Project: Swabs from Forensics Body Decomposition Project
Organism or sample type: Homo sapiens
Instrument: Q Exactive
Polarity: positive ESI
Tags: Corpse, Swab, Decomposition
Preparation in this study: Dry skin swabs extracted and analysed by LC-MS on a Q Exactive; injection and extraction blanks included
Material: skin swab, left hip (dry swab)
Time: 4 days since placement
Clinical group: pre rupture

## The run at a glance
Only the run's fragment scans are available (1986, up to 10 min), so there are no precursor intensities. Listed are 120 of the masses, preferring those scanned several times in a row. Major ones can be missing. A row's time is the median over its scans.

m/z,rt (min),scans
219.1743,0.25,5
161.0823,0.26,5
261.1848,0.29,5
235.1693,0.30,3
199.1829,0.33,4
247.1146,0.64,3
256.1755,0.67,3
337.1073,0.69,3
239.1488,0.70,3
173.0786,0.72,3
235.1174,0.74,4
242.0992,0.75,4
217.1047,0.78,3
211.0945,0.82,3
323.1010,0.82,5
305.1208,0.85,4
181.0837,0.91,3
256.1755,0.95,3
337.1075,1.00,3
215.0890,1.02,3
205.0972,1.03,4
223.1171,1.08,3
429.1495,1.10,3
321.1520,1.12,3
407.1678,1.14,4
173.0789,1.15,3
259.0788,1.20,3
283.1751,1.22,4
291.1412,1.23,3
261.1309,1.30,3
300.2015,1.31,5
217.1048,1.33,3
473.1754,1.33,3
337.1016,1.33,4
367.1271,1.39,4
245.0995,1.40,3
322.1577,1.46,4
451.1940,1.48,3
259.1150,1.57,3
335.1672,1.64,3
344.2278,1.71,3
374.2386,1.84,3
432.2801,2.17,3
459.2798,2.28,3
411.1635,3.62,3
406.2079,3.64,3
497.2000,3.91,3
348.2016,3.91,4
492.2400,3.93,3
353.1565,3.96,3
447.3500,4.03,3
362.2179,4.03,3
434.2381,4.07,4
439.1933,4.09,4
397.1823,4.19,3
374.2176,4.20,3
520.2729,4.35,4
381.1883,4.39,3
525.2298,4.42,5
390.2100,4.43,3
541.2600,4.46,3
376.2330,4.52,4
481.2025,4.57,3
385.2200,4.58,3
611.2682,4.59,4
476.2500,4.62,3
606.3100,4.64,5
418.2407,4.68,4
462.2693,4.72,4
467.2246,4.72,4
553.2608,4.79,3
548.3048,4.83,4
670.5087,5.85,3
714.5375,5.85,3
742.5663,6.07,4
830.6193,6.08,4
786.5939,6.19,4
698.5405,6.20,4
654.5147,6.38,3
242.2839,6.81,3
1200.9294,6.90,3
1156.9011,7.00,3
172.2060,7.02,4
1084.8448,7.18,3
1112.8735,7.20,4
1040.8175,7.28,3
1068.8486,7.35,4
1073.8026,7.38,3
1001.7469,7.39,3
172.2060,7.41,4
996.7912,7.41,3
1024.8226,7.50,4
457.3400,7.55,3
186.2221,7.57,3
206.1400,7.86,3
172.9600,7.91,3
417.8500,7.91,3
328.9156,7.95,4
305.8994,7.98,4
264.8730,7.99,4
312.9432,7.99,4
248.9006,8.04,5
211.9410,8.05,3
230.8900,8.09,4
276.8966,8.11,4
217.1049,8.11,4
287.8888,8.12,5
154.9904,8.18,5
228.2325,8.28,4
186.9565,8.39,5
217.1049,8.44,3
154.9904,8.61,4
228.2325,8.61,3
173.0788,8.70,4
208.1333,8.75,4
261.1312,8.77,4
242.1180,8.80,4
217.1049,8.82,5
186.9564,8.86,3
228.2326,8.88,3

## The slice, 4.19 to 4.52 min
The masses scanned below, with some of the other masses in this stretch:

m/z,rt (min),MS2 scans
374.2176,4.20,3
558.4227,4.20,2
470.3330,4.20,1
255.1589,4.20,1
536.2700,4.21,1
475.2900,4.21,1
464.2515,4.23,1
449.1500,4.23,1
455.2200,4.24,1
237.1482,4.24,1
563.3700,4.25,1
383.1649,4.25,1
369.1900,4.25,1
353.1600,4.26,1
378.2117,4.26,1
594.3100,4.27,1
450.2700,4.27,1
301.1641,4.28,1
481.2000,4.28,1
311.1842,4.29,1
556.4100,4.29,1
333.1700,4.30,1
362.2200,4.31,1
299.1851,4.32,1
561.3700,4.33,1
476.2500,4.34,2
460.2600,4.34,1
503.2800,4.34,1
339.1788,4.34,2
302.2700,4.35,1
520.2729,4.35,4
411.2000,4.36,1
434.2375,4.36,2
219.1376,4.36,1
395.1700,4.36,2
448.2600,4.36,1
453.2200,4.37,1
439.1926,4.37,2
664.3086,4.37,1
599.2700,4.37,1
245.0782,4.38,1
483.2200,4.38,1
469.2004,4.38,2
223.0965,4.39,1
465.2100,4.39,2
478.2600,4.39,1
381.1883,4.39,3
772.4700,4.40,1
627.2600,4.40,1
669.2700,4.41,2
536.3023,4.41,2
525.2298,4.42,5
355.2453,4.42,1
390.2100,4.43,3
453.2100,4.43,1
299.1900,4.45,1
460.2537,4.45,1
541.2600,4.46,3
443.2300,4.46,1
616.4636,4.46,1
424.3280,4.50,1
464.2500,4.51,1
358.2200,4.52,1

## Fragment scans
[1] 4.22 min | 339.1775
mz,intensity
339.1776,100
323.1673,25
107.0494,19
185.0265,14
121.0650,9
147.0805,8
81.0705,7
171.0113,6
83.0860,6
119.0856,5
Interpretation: By mass alone: 121.0650 C8H9O+, 119.0856 C9H11+, 107.0494 C7H7O+, 83.0860 C6H11+, 81.0705 C6H9+. Formula: undetermined. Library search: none.

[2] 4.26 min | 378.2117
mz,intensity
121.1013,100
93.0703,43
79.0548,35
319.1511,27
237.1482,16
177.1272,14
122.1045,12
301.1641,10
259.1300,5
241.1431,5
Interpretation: C17H32NO8+; most likely C17H28O8 as [M+NH4]+. No structure assigned.
Peak formulas, by exact mass:
  79.0548 C6H7+
  93.0703 C7H9+
  121.1013 C9H13+
  177.1272 C12H17O+
  237.1482 C14H21O3+
  241.1431 C13H21O4+ loss of C4H11NO4
  301.1641 C15H25O6+ loss of C2H7NO2
Candidates for C17H28O8 [M+NH4]+, with the chance of each:
  21% 4,6,8-triacetyloxynonan-2-yl acetate, CC(=O)OC(C)CC(CC(CC(C)OC(C)=O)OC(C)=O)OC(C)=O
  14% [5-acetyloxy-3,3-bis(2-acetyloxyethyl)pentyl] acetate, CC(=O)OCCC(CCOC(C)=O)(CCOC(C)=O)CCOC(C)=O
  6% [(2R,3R,4R,5S)-3,4,5-triacetyloxynonan-2-yl] acetate, CCCCC(OC(C)=O)C(OC(C)=O)C(OC(C)=O)C(C)OC(C)=O
  59% none of these

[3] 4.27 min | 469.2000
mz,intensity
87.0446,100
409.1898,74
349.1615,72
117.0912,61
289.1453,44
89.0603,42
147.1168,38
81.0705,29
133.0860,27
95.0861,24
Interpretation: By mass alone: 147.1168 C11H15+, 117.0912 C6H13O2+, 95.0861 C7H11+, 89.0603 C4H9O2+, 87.0446 C4H7O2+, 81.0705 C6H9+. Possible markers: 89.0603 (polyethylene glycol unit). Formula: undetermined. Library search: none.

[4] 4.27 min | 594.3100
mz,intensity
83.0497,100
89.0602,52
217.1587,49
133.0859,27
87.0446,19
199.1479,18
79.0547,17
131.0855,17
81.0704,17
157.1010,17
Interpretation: C27H48NO13+; most likely C27H44O13 as [M+NH4]+. No structure assigned.
Peak formulas, by exact mass:
  79.0547 C6H7+
  81.0704 C6H9+
  83.0497 C5H7O+
  87.0446 C4H7O2+
  89.0602 C4H9O2+
  131.0855 C10H11+
  157.1010 C12H13+
  199.1479 C15H19+
  217.1587 C15H21O+

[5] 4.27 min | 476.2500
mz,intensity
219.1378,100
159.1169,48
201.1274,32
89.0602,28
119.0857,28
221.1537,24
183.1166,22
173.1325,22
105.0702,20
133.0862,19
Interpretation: C22H38NO10+; most likely C22H34O10 as [M+NH4]+. No structure assigned.
Peak formulas, by exact mass:
  89.0602 C4H9O2+
  105.0702 C8H9+
  119.0857 C9H11+
  159.1169 C12H15+
  173.1325 C13H17+
  183.1166 C14H15+
  201.1274 C14H17O+
  219.1378 C14H19O2+
  221.1537 C14H21O2+

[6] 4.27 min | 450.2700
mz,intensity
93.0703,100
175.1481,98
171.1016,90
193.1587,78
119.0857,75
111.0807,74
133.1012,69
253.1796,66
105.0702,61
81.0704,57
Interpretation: C21H40NO9+; most likely C21H36O9 as [M+NH4]+. No structure assigned.
Peak formulas, by exact mass:
  81.0704 C6H9+
  93.0703 C7H9+
  105.0702 C8H9+
  111.0807 C7H11O+
  119.0857 C9H11+
  171.1016 C9H15O3+
  175.1481 C13H19+
  193.1587 C13H21O+
  253.1796 C15H25O3+ loss of C6H15NO6

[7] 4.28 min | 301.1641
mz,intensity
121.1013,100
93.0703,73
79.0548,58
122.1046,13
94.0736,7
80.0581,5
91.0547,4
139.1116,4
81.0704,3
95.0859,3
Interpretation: C15H25O6+; most likely C15H24O6 as [M+H]+. No structure assigned.
Peak formulas, by exact mass:
  79.0548 C6H7+
  91.0547 C7H7+
  93.0703 C7H9+
  121.1013 C9H13+ loss of C6H12O6

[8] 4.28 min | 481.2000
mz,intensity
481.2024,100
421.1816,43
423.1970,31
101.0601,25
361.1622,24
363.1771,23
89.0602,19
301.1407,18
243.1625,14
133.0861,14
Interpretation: By mass alone: 101.0601 C5H9O2+, 89.0602 C4H9O2+. Possible markers: 89.0602 (polyethylene glycol unit). Formula: undetermined. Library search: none.

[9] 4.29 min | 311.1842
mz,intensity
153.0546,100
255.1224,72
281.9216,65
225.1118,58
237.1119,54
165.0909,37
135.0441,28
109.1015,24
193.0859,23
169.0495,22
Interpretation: C17H27O5+; most likely C17H26O5 as [M+H]+. No structure assigned.
Peak formulas, by exact mass:
  109.1015 C8H13+
  135.0441 C8H7O2+ loss of C9H20O3
  153.0546 C8H9O3+ loss of C9H18O2
  165.0909 C10H13O2+ loss of C7H14O3
  169.0495 C8H9O4+ loss of C9H18O
  193.0859 C11H13O3+ loss of C6H14O2
  225.1118 C12H17O4+ loss of C5H10O
  237.1119 C13H17O4+ loss of C4H10O
  255.1224 C13H19O5+ loss of C4H8

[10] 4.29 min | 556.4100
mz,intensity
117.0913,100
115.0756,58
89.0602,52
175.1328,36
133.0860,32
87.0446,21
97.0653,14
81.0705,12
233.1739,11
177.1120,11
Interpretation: By mass alone: 117.0913 C6H13O2+, 115.0756 C6H11O2+, 97.0653 C6H9O+, 89.0602 C4H9O2+, 87.0446 C4H7O2+, 81.0705 C6H9+. Possible markers: 89.0602 (polyethylene glycol unit). Formula: undetermined. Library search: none.

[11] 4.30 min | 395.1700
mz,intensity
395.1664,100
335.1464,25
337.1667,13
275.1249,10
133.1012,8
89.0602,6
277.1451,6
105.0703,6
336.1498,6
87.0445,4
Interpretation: C18H28NaO8+; most likely C18H28O8 as [M+Na]+. No structure assigned.
Peak formulas, by exact mass:
  87.0445 C4H7O2+
  89.0602 C4H9O2+
  105.0703 C8H9+
  275.1249 C14H20NaO4+ loss of C4H8O4
  277.1451 C16H21O4+
  335.1464 C16H24NaO6+ loss of C2H4O2
  337.1667 C18H25O6+
  395.1664 C18H28NaO8+ precursor

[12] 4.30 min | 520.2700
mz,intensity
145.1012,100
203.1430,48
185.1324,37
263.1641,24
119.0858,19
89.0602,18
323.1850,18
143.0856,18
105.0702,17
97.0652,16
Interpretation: By mass alone: 145.1012 C11H13+, 143.0856 C11H11+, 119.0858 C9H11+, 105.0702 C8H9+, 97.0652 C6H9O+, 89.0602 C4H9O2+. Possible markers: 89.0602 (polyethylene glycol unit). Formula: undetermined. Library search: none.

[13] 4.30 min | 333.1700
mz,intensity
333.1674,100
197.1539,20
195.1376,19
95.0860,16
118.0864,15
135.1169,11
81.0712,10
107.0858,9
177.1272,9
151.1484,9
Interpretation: By mass alone: 151.1484 C11H19+, 135.1169 C10H15+, 118.0864 C5H12NO2+, 107.0858 C8H11+, 95.0860 C7H11+. Formula: undetermined. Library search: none.

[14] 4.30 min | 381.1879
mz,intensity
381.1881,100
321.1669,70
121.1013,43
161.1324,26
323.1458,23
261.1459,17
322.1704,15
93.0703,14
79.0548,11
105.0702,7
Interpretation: C18H30NaO7+; most likely C18H30O7 as [M+Na]+. No structure assigned.
Peak formulas, by exact mass:
  79.0548 C6H7+
  93.0703 C7H9+
  105.0702 C8H9+
  121.1013 C9H13+
  161.1324 C12H17+
  261.1459 C14H22NaO3+ loss of C4H8O4
  321.1669 C16H26NaO5+ loss of C2H4O2
  323.1458 C15H24NaO6+ loss of C3H6O
  381.1881 C18H30NaO7+ precursor

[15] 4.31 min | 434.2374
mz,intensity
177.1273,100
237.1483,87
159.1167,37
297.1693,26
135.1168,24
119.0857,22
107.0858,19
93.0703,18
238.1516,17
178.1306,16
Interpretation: C20H36NO9+; most likely C20H32O9 as [M+NH4]+. No structure assigned.
Peak formulas, by exact mass:
  93.0703 C7H9+
  107.0858 C8H11+
  119.0857 C9H11+
  135.1168 C10H15+
  159.1167 C12H15+
  177.1273 C12H17O+
  237.1483 C14H21O3+ loss of C6H15NO6
  297.1693 C16H25O5+ loss of C4H11NO4

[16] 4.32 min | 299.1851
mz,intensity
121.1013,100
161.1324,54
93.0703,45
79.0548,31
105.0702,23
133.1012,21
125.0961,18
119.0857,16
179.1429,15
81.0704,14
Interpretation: C16H27O5+; most likely C16H26O5 as [M+H]+. No structure assigned.
Peak formulas, by exact mass:
  79.0548 C6H7+
  81.0704 C6H9+
  93.0703 C7H9+
  105.0702 C8H9+ loss of C8H18O5
  119.0857 C9H11+ loss of C7H16O5
  121.1013 C9H13+ loss of C7H14O5
  125.0961 C8H13O+ loss of C8H14O4
  161.1324 C12H17+ loss of C4H10O5
  179.1429 C12H19O+ loss of C4H8O4

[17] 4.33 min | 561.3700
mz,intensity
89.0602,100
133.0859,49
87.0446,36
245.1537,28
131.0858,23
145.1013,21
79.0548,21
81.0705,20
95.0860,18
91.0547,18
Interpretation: By mass alone: 145.1013 C11H13+, 131.0858 C10H11+, 95.0860 C7H11+, 91.0547 C7H7+, 89.0602 C4H9O2+, 87.0446 C4H7O2+, 81.0705 C6H9+, 79.0548 C6H7+. Possible markers: 91.0547 (benzyl or tropylium), 89.0602 (polyethylene glycol unit). Formula: undetermined. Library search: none.

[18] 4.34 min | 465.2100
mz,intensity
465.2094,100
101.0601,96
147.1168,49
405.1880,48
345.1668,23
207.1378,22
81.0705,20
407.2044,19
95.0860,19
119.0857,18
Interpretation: C22H34NaO9+; most likely C22H34O9 as [M+Na]+. No structure assigned.
Peak formulas, by exact mass:
  81.0705 C6H9+
  95.0860 C7H11+
  101.0601 C5H9O2+
  119.0857 C9H11+
  147.1168 C11H15+
  207.1378 C13H19O2+
  345.1668 C18H26NaO5+ loss of C4H8O4
  405.1880 C20H30NaO7+ loss of C2H4O2
  407.2044 C20H32NaO7+ loss of C2H2O2
  465.2094 C22H34NaO9+ precursor

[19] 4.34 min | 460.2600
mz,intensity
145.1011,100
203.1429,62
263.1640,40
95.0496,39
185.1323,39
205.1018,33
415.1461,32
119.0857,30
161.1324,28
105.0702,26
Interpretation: By mass alone: 161.1324 C12H17+, 145.1011 C11H13+, 119.0857 C9H11+, 105.0702 C8H9+, 95.0496 C6H7O+. Formula: undetermined. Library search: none.

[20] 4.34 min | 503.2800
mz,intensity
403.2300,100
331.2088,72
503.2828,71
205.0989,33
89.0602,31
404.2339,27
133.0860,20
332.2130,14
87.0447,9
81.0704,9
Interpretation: By mass alone: 89.0602 C4H9O2+, 87.0447 C4H7O2+, 81.0704 C6H9+. Possible markers: 89.0602 (polyethylene glycol unit). Formula: undetermined. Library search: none.

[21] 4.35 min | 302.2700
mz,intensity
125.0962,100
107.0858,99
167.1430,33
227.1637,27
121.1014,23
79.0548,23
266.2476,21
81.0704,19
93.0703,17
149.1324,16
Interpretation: C17H36NO3+; most likely C17H35NO3 as [M+H]+. No structure assigned.
Peak formulas, by exact mass:
  79.0548 C6H7+
  81.0704 C6H9+
  93.0703 C7H9+
  107.0858 C8H11+
  121.1014 C9H13+
  125.0962 C8H13O+
  149.1324 C11H17+
  266.2476 C17H32NO+ loss of 2 H2O

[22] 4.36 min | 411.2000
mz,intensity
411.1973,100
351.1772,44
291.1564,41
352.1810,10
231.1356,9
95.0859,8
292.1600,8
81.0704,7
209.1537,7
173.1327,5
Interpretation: By mass alone: 173.1327 C13H17+, 95.0859 C7H11+, 81.0704 C6H9+. Formula: undetermined. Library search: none.

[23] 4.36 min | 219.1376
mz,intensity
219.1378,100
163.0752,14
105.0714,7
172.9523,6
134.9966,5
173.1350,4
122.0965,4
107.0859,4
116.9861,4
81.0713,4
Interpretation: The ion is C14H19O2+.

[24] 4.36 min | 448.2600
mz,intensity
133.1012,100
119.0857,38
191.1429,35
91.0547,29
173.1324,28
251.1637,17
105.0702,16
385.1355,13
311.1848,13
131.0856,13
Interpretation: By mass alone: 173.1324 C13H17+, 131.0856 C10H11+, 119.0857 C9H11+, 105.0702 C8H9+, 91.0547 C7H7+. Possible markers: 91.0547 (benzyl or tropylium). Candidate ion formulas, none certain: C27H34N3O3+, score 0.34. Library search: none.

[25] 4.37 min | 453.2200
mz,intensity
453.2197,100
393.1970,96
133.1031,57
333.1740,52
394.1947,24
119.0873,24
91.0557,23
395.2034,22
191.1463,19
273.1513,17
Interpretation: Formula: undetermined. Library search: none.

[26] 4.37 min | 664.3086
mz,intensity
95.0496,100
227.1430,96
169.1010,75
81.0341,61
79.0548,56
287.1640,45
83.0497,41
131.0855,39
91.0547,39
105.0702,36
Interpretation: By mass alone: 169.1010 C13H13+, 131.0855 C10H11+, 105.0702 C8H9+, 95.0496 C6H7O+, 91.0547 C7H7+, 83.0497 C5H7O+, 81.0341 C5H5O+, 79.0548 C6H7+. Possible markers: 91.0547 (benzyl or tropylium). Formula: undetermined. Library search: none.

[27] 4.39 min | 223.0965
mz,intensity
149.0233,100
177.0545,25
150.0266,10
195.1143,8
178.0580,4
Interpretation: C12H14O4, seen as [M+H]+; assigned to Diethyl phthalate, CCOC(=O)c1ccccc1C(=O)OCC.
Peak formulas, by exact mass:
  149.0233 C8H5O3+ loss of C4H10O
  177.0545 C10H9O3+ loss of C2H6O
Candidates for C12H14O4 [M+H]+, with the chance of each:
  91% Diethyl phthalate, CCOC(=O)c1ccccc1C(=O)OCC
  9% none of these

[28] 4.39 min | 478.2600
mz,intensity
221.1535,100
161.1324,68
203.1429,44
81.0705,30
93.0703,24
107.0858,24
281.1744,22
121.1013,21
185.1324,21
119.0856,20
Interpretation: By mass alone: 161.1324 C12H17+, 121.1013 C9H13+, 119.0856 C9H11+, 107.0858 C8H11+, 93.0703 C7H9+, 81.0705 C6H9+. Formula: undetermined. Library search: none.

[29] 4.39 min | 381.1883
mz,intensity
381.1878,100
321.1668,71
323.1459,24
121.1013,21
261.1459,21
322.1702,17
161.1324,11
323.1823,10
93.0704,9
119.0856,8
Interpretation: C18H30NaO7+; most likely C18H30O7 as [M+Na]+. No structure assigned.
Peak formulas, by exact mass:
  93.0704 C7H9+
  119.0856 C9H11+
  121.1013 C9H13+
  161.1324 C12H17+
  261.1459 C14H22NaO3+ loss of C4H8O4
  321.1668 C16H26NaO5+ loss of C2H4O2
  323.1459 C15H24NaO6+ loss of C3H6O
  323.1823 C16H28NaO5+ loss of C2H2O2
  381.1878 C18H30NaO7+ precursor

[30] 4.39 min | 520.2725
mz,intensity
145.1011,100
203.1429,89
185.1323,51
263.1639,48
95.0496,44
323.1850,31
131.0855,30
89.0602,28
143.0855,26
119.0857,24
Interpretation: C24H42NO11+; most likely C24H38O11 as [M+NH4]+. No structure assigned.
Peak formulas, by exact mass:
  89.0602 C4H9O2+
  95.0496 C6H7O+
  119.0857 C9H11+
  131.0855 C10H11+
  143.0855 C11H11+
  145.1011 C11H13+
  185.1323 C14H17+
  203.1429 C14H19O+
  263.1639 C16H23O3+
  323.1850 C18H27O5+ loss of C6H15NO6

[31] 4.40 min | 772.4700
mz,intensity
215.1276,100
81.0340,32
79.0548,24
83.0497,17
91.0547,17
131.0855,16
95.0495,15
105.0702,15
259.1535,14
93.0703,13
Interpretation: By mass alone: 131.0855 C10H11+, 105.0702 C8H9+, 95.0495 C6H7O+, 93.0703 C7H9+, 91.0547 C7H7+, 83.0497 C5H7O+, 81.0340 C5H5O+, 79.0548 C6H7+. Possible markers: 91.0547 (benzyl or tropylium). Formula: undetermined. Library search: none.

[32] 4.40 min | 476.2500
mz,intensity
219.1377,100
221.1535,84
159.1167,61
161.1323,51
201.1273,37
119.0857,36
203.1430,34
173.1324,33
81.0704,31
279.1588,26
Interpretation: C22H38NO10+; most likely C22H34O10 as [M+NH4]+. No structure assigned.
Peak formulas, by exact mass:
  81.0704 C6H9+
  119.0857 C9H11+
  159.1167 C12H15+
  161.1323 C12H17+
  173.1324 C13H17+
  201.1273 C14H17O+
  203.1430 C14H19O+
  219.1377 C14H19O2+
  221.1535 C14H21O2+
  279.1588 C16H23O4+ loss of C6H15NO6

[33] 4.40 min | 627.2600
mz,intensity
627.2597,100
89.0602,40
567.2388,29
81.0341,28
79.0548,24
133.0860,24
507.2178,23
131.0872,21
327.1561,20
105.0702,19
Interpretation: Losses from the precursor: C2H4O2 to 567.2388. By mass alone: 105.0702 C8H9+, 89.0602 C4H9O2+, 81.0341 C5H5O+, 79.0548 C6H7+. Possible markers: 89.0602 (polyethylene glycol unit). Formula: undetermined. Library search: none.

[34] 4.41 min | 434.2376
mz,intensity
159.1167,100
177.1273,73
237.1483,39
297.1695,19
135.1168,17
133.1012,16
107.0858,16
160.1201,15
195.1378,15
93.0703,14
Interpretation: C20H36NO9+; most likely C20H32O9 as [M+NH4]+. No structure assigned. Class: Carboxylic acids and derivatives.
Peak formulas, by exact mass:
  93.0703 C7H9+
  107.0858 C8H11+
  135.1168 C10H15+
  159.1167 C12H15+
  177.1273 C12H17O+
  195.1378 C12H19O2+
  237.1483 C14H21O3+ loss of C6H15NO6
  297.1695 C16H25O5+ loss of C4H11NO4

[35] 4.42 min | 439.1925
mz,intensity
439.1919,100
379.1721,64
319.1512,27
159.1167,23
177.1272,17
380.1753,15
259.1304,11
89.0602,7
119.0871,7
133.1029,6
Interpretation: Comes out with scan 15, and the two masses fit one molecule, C20H32O9, as [M+NH4]+ there and [M+Na]+ here. Without that clue: Losses from the precursor: C2H4O2 to 379.1721, C6H12O6 to 259.1304. By mass alone: 159.1167 C12H15+, 89.0602 C4H9O2+. Formula: undetermined. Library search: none.

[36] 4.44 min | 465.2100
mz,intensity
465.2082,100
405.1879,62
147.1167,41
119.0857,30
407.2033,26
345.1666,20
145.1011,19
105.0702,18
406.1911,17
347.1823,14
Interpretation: C22H34NaO9+; most likely C22H34O9 as [M+Na]+. No structure assigned.
Peak formulas, by exact mass:
  105.0702 C8H9+
  119.0857 C9H11+
  145.1011 C11H13+
  147.1167 C11H15+
  345.1666 C18H26NaO5+ loss of C4H8O4
  347.1823 C18H28NaO5+ loss of C4H6O4
  405.1879 C20H30NaO7+ loss of C2H4O2
  407.2033 C20H32NaO7+ loss of C2H2O2
  465.2082 C22H34NaO9+ precursor

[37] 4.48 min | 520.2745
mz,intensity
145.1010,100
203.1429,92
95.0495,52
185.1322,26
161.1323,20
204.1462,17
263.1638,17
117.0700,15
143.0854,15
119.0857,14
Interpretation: C24H42NO11+; most likely C24H38O11 as [M+NH4]+. No structure assigned.
Peak formulas, by exact mass:
  95.0495 C6H7O+
  117.0700 C9H9+
  119.0857 C9H11+
  143.0854 C11H11+
  145.1010 C11H13+
  161.1323 C12H17+
  185.1322 C14H17+
  203.1429 C14H19O+
  263.1638 C16H23O3+

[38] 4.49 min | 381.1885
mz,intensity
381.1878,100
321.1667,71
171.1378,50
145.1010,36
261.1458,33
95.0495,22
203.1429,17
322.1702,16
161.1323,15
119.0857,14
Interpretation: C18H30NaO7+; most likely C18H30O7 as [M+Na]+. No structure assigned.
Peak formulas, by exact mass:
  95.0495 C6H7O+
  119.0857 C9H11+
  145.1010 C11H13+
  161.1323 C12H17+
  171.1378 C10H19O2+
  203.1429 C14H19O+
  261.1458 C14H22NaO3+ loss of C4H8O4
  321.1667 C16H26NaO5+ loss of C2H4O2
  381.1878 C18H30NaO7+ precursor

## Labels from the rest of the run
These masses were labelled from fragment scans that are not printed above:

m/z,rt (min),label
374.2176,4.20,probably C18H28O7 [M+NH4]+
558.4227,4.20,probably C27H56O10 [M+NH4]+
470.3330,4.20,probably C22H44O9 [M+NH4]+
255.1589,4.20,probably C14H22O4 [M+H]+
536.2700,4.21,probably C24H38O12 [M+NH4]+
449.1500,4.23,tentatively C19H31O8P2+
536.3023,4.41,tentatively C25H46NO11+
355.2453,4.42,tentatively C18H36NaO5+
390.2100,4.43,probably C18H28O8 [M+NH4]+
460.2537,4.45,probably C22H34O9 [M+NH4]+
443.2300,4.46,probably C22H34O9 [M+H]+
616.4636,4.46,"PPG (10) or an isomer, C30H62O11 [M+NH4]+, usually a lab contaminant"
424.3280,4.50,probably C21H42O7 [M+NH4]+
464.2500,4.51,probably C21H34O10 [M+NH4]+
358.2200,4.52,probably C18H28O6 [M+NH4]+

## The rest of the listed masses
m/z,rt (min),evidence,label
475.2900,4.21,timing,probably [M+Na]+ of the molecule that gives 470.3330 (C22H44O9)
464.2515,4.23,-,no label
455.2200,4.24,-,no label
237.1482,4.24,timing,probably [M+H-H2O]+ of the molecule that gives 255.1589 (C14H22O4)
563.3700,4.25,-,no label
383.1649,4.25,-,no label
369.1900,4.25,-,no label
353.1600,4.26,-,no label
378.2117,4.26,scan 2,probably C17H28O8 [M+NH4]+
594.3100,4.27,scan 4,probably C27H44O13 [M+NH4]+
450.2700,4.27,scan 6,probably C21H36O9 [M+NH4]+
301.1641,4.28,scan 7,probably C15H24O6 [M+H]+
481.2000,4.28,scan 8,no label
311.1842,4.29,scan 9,probably C17H26O5 [M+H]+
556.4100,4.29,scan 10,no label
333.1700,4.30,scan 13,no label
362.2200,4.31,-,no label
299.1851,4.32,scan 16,probably C16H26O5 [M+H]+
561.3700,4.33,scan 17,no label
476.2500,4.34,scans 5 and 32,probably C22H34O10 [M+NH4]+
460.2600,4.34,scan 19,no label
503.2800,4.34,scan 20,no label
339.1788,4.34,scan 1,no label
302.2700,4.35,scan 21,probably C17H35NO3 [M+H]+
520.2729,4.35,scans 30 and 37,probably C24H38O11 [M+NH4]+
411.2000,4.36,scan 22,no label
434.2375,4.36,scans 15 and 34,probably C20H32O9 [M+NH4]+
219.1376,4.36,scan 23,probably C14H19O2+
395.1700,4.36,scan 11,probably C18H28O8 [M+Na]+
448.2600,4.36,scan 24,no label
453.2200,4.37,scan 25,no label
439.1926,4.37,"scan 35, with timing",probably [M+Na]+ of the molecule that gives 434.2375 (C20H32O9)
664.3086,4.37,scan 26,no label
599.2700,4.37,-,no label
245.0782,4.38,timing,"probably [M+Na]+ of the molecule that gives 223.0965 (Diethyl phthalate), usually a lab contaminant"
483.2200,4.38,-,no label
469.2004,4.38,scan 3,no label
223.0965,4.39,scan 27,"Diethyl phthalate, C12H14O4 [M+H]+, usually a lab contaminant"
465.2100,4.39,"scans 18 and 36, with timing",probably [M+Na]+ of the molecule that gives 460.2537 (C22H34O9)
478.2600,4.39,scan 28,no label
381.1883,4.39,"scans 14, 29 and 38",probably C18H30O7 [M+Na]+
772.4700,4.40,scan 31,no label
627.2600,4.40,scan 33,no label
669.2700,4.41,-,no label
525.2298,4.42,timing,probably [M+Na]+ of the molecule that gives 520.2729 (C24H38O11)
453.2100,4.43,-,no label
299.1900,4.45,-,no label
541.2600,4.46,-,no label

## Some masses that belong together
- At 4.20 min, 2 masses probably come from one molecule, C22H44O9: 470.3330 [M+NH4]+ and 475.2900 [M+Na]+.
- At 4.20 min, 2 masses probably come from one molecule, C14H22O4: 255.1589 [M+H]+ and 237.1482 [M+H-H2O]+.
- At 4.35 min, 2 masses probably come from one molecule, C24H38O11: 520.2729 [M+NH4]+ and 525.2298 [M+Na]+.
- At 4.36 min, 2 masses probably come from one molecule, C20H32O9: 434.2375 [M+NH4]+ and 439.1926 [M+Na]+.
- At 4.39 min, 2 masses probably come from one molecule, Diethyl phthalate (C12H14O4), usually a lab contaminant: 223.0965 [M+H]+ and 245.0782 [M+Na]+.
- At 4.45 min, 2 masses probably come from one molecule, C22H34O9: 460.2537 [M+NH4]+ and 465.2100 [M+Na]+.